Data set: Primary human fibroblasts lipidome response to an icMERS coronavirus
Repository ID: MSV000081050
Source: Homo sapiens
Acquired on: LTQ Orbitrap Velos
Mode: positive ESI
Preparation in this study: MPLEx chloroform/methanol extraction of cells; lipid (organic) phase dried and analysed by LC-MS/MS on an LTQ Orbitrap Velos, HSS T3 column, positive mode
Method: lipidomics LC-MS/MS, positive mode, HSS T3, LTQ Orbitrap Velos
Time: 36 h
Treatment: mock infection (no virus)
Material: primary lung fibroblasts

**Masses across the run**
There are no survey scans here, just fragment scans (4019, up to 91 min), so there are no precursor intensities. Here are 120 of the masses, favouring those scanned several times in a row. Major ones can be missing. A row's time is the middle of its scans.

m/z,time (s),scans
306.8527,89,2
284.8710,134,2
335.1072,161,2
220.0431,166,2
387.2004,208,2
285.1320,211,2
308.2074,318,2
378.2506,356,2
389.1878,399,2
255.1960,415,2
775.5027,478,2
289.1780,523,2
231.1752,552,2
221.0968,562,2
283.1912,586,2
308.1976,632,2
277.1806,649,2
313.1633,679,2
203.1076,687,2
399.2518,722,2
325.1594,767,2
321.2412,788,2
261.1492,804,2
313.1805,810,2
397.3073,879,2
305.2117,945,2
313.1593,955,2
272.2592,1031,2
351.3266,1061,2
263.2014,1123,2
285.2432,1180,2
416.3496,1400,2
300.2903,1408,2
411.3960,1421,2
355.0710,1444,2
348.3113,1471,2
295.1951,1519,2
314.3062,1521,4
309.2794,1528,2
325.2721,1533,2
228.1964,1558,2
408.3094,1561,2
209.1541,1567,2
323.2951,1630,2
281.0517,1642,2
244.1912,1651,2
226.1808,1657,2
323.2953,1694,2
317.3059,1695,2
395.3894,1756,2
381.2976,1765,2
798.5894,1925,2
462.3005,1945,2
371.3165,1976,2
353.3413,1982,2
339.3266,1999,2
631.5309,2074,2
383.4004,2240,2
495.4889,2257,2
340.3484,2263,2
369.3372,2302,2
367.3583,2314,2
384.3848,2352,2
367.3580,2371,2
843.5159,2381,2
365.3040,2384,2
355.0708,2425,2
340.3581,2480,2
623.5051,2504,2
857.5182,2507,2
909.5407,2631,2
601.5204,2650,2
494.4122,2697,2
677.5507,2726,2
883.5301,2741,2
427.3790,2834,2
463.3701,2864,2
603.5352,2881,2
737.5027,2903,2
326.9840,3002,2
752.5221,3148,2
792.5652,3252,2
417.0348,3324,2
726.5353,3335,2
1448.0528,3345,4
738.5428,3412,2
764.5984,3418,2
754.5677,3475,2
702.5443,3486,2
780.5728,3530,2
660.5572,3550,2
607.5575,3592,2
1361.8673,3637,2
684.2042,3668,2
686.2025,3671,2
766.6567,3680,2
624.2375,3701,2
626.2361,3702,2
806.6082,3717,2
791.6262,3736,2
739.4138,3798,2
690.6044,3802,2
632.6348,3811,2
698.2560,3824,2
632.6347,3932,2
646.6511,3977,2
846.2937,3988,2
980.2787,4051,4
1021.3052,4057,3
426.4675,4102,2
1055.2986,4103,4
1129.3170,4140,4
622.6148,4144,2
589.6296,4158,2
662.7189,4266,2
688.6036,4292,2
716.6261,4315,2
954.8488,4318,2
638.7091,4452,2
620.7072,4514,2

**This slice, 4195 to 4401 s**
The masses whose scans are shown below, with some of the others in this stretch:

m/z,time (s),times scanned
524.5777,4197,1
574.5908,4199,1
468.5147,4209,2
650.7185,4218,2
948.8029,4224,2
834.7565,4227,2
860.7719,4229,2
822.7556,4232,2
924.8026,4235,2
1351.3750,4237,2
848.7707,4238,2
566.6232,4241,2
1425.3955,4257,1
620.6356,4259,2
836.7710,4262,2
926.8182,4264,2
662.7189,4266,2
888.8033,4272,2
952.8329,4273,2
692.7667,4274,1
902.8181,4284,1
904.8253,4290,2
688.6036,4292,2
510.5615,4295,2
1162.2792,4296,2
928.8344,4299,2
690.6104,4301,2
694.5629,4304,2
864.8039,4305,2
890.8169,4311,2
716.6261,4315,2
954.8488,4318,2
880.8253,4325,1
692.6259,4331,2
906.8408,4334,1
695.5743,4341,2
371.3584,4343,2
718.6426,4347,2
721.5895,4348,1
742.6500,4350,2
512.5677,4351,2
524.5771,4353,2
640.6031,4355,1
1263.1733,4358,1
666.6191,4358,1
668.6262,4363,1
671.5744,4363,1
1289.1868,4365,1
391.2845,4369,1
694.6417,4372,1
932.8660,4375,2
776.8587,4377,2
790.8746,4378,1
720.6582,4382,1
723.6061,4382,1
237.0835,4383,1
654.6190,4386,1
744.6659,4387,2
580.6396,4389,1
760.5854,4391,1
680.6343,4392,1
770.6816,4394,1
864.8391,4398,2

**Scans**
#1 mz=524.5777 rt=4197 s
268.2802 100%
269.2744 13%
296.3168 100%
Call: Ion formula probably C35H74NO+.

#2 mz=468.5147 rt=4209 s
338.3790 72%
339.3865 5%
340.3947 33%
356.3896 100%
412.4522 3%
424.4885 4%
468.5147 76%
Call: Fragment formulas: 356.3896 C23H50NO+, 338.3790 C23H48N+. Likely formula C31H66NO ([M]+, ion C31H66NO+). Confidence 0.85.

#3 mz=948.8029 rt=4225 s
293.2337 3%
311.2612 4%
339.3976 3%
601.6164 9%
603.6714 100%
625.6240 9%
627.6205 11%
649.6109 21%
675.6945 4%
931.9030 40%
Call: The ion is C61H106NO6+.

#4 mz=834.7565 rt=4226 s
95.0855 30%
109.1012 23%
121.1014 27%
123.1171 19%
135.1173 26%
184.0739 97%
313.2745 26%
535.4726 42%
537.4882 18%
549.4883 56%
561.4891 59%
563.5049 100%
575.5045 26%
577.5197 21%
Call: Peaks explained: 563.5049 C36H67O4+, 561.4891 C36H65O4+, 549.4883 C35H65O4+, 535.4726 C34H63O4+. Level 3: TG 49:2 | C52H96O6 | [M+NH4]+. Sum composition; the individual chains are not resolved.

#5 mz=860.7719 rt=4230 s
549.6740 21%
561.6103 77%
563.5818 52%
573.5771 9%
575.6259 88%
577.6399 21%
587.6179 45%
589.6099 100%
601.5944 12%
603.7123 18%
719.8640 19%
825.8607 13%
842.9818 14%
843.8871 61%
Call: Ion formula probably C54H102NO6+.

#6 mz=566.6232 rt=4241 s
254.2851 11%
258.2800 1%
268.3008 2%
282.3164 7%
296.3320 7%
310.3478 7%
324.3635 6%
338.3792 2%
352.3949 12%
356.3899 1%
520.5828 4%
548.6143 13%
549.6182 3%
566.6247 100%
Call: Likely formula C38H79NO ([M+H]+, ion C38H80NO+). Confidence 0.95.

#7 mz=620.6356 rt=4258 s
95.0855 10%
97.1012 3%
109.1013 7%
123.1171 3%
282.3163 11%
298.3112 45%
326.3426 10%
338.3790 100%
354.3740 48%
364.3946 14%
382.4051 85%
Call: The ion is C41H82NO2+. Confidence 0.97.

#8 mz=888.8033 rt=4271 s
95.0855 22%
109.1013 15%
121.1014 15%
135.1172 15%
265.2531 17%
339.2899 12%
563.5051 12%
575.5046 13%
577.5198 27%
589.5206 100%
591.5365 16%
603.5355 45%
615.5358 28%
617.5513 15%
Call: triacylglycerol; TG 53:3; C56H102O6; [M+NH4]+. Only the total of carbons and double bonds is known.

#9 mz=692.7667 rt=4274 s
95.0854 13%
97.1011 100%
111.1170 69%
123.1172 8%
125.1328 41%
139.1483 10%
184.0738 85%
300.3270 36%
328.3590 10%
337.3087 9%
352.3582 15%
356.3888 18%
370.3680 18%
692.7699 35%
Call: Fragments with one fitting formula: 139.1483 C10H19+, 125.1328 C9H17+, 111.1170 C8H15+, 97.1011 C7H13+, 95.0854 C7H11+. Formula: undetermined. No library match.

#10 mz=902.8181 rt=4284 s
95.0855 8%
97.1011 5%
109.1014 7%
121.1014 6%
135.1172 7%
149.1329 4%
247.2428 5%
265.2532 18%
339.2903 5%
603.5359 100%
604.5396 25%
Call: [M+NH4]+ of TG 54:3, C57H104O6 (rule-based lipid annotation).

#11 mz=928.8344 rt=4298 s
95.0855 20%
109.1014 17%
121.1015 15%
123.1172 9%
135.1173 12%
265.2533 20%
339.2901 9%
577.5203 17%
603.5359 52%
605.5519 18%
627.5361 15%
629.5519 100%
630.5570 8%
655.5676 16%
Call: Assigned product ions: 629.5519 C41H73O4+, 603.5359 C39H71O4+, 95.0855 C7H11+. Level 3: TG 56:4 | C59H106O6 | [M+NH4]+. Only the total of carbons and double bonds is known.

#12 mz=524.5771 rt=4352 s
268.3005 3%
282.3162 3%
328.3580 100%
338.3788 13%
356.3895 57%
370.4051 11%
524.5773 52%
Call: Assigned product ions: 356.3895 C23H50NO+, 328.3580 C21H46NO+. The ion is C35H74NO+. Confidence 0.98. Likely class: Organonitrogen compounds.

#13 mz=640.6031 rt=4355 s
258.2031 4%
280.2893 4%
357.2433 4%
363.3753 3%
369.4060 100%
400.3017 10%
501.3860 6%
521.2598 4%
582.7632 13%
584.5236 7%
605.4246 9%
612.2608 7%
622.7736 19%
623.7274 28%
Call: Ion formula probably C43H78NO2+. A better scan would help confirm this.

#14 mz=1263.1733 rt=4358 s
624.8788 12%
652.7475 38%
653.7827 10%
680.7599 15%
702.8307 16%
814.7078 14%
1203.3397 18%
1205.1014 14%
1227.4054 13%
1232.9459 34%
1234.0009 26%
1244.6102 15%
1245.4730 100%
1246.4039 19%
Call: Ion formula probably C86H152NO4+. Another ion of the same compound would help confirm this.

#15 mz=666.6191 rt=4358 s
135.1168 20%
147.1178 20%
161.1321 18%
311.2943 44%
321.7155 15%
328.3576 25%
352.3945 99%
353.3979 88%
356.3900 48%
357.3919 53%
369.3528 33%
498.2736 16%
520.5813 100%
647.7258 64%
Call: The ion is C45H80NO2+. Confidence 0.92.

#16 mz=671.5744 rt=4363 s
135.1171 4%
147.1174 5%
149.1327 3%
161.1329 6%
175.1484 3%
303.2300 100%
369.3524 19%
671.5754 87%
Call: Level 3: C45H76O2 | [M+Na]+ | CE 18:2 or isomer.

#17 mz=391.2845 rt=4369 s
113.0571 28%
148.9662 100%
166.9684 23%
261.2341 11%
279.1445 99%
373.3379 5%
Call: Ion formula probably C24H39O4+. A better scan would help confirm this. Much of the strong signal is not assigned to this ion.

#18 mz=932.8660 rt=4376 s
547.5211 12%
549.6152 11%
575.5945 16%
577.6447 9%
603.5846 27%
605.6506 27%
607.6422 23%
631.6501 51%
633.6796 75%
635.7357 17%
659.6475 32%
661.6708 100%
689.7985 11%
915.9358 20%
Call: Ion formula probably C59H114NO6+.

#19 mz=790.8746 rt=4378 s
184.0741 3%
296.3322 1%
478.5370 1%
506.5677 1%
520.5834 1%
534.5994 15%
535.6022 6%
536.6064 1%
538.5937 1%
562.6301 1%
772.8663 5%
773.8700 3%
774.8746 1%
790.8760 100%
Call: Assigned product ions: 772.8663 C54H110N+, 562.6301 C39H80N+, 538.5937 C36H76NO+, 534.5994 C37H76N+. [M+H]+ of C54H111NO; a weak lead is N,N-dioctadecyloctadecan-1-amine oxide, CCCCCCCCCCCCCCCCCC[N+]([O-])(CCCCCCCCCCCCCCCCCC)CCCCCCCCCCCCCCCCCC or something close to it. Confidence 0.60.

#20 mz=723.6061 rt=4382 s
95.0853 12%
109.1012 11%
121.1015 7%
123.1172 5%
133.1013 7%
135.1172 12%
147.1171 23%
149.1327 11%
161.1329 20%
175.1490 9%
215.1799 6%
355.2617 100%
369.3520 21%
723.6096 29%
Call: Tentatively the lipid CE 22:4 (C49H80O2, [M+Na]+). Confidence 0.68.

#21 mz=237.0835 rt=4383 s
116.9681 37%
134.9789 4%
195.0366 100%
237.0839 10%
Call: Reads as inorganic or metal-containing ion. Confidence 0.93.

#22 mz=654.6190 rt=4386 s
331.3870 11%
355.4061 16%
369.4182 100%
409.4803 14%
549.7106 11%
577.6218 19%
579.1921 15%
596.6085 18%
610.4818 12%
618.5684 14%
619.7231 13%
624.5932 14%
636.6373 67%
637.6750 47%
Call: Ion formula probably C44H80NO2+. A better scan would help confirm this.

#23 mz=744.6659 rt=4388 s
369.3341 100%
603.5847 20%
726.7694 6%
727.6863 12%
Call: The ion is C51H86NO2+. A better scan would help confirm this. Much of the strong signal is not assigned to this ion.

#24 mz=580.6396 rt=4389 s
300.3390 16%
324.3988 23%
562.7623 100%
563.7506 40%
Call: Reads as inorganic or metal-containing ion. Confidence 0.80.

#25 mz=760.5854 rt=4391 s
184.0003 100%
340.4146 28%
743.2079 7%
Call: Likely the lipid PC 34:1 (C42H82NO8P, [M+H]+). Confidence 0.74.

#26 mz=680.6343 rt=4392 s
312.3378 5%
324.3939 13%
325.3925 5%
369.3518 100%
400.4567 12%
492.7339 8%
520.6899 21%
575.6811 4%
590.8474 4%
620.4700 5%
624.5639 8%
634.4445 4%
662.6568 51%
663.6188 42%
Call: CE 19:2, C46H78O2, [M+NH4]+; cholesteryl ester by its class-specific fragments.

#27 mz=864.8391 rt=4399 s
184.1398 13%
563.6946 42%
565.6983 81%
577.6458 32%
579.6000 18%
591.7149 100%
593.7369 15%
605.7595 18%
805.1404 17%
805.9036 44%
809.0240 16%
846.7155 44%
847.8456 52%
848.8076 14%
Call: The ion is C55H110NO5+. A better scan would help confirm this.

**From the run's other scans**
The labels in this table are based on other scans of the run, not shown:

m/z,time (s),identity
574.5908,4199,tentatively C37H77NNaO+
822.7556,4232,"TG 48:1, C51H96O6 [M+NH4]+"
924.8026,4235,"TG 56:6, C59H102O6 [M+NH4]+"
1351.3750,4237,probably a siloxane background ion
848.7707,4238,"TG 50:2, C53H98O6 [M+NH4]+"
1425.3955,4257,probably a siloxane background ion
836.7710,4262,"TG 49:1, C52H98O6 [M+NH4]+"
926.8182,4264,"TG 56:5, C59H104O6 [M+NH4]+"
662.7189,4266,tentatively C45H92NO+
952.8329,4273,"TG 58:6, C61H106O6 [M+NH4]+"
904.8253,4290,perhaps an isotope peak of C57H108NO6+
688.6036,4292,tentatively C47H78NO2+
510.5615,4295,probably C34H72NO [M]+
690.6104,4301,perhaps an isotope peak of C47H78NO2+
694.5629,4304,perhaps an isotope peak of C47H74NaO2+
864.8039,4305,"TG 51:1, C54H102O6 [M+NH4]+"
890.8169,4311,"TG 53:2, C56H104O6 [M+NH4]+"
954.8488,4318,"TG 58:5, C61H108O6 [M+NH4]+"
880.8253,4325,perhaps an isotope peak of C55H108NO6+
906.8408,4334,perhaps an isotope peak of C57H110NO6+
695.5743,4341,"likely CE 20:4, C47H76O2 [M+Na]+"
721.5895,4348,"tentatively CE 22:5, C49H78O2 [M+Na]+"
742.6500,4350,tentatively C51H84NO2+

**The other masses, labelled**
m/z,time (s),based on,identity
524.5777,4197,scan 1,tentatively C35H74NO+
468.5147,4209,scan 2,probably C31H66NO [M]+
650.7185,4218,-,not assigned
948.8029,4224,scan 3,probably C61H106NO6+
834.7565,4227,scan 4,"TG 49:2, C52H96O6 [M+NH4]+"
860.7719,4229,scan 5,tentatively C54H102NO6+
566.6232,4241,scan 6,probably C38H79NO [M+H]+
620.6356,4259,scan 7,C41H82NO2+
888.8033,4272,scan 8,"TG 53:3, C56H102O6 [M+NH4]+"
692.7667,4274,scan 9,not assigned
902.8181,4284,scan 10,"TG 54:3, C57H104O6 [M+NH4]+"
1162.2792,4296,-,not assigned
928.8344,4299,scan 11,"TG 56:4, C59H106O6 [M+NH4]+"
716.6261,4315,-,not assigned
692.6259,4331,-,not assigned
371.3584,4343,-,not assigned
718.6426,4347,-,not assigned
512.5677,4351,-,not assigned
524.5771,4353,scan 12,C35H74NO+
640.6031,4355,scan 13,tentatively C43H78NO2+
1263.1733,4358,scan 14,tentatively C86H152NO4+
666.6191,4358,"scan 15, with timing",probably [M+NH4]+ of the molecule that gives 671.5744 (tentatively CE 18:2 or an isomer)
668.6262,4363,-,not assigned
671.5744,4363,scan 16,"tentatively CE 18:2 or an isomer, C45H76O2 [M+Na]+"
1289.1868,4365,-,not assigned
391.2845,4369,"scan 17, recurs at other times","tentatively C24H39O4+ (the spectrum may be mixed) (perhaps background, or a peak's tail)"
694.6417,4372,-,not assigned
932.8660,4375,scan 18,tentatively C59H114NO6+
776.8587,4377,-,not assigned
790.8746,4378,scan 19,"tentatively N,N-dioctadecyloctadecan-1-amine oxide or an isomer, C54H111NO [M+H]+, usually a lab contaminant"
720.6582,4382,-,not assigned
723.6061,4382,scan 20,"tentatively CE 22:4, C49H80O2 [M+Na]+"
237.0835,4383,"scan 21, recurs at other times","probably an inorganic or metal-containing ion (perhaps background, or a peak's tail)"
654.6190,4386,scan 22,tentatively C44H80NO2+
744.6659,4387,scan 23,probably C51H86NO2+ (the spectrum may be mixed)
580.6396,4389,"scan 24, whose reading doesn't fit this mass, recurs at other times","not assigned (perhaps background, or a peak's tail)"
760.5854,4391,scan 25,"likely PC 34:1, C42H82NO8P [M+H]+"
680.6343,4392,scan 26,"CE 19:2, C46H78O2 [M+NH4]+"
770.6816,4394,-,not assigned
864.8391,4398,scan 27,probably C55H110NO5+

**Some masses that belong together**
- At 4363 s, 2 masses probably come from one molecule, tentatively CE 18:2 or an isomer (C45H76O2): 671.5744 [M+Na]+ and 666.6191 [M+NH4]+.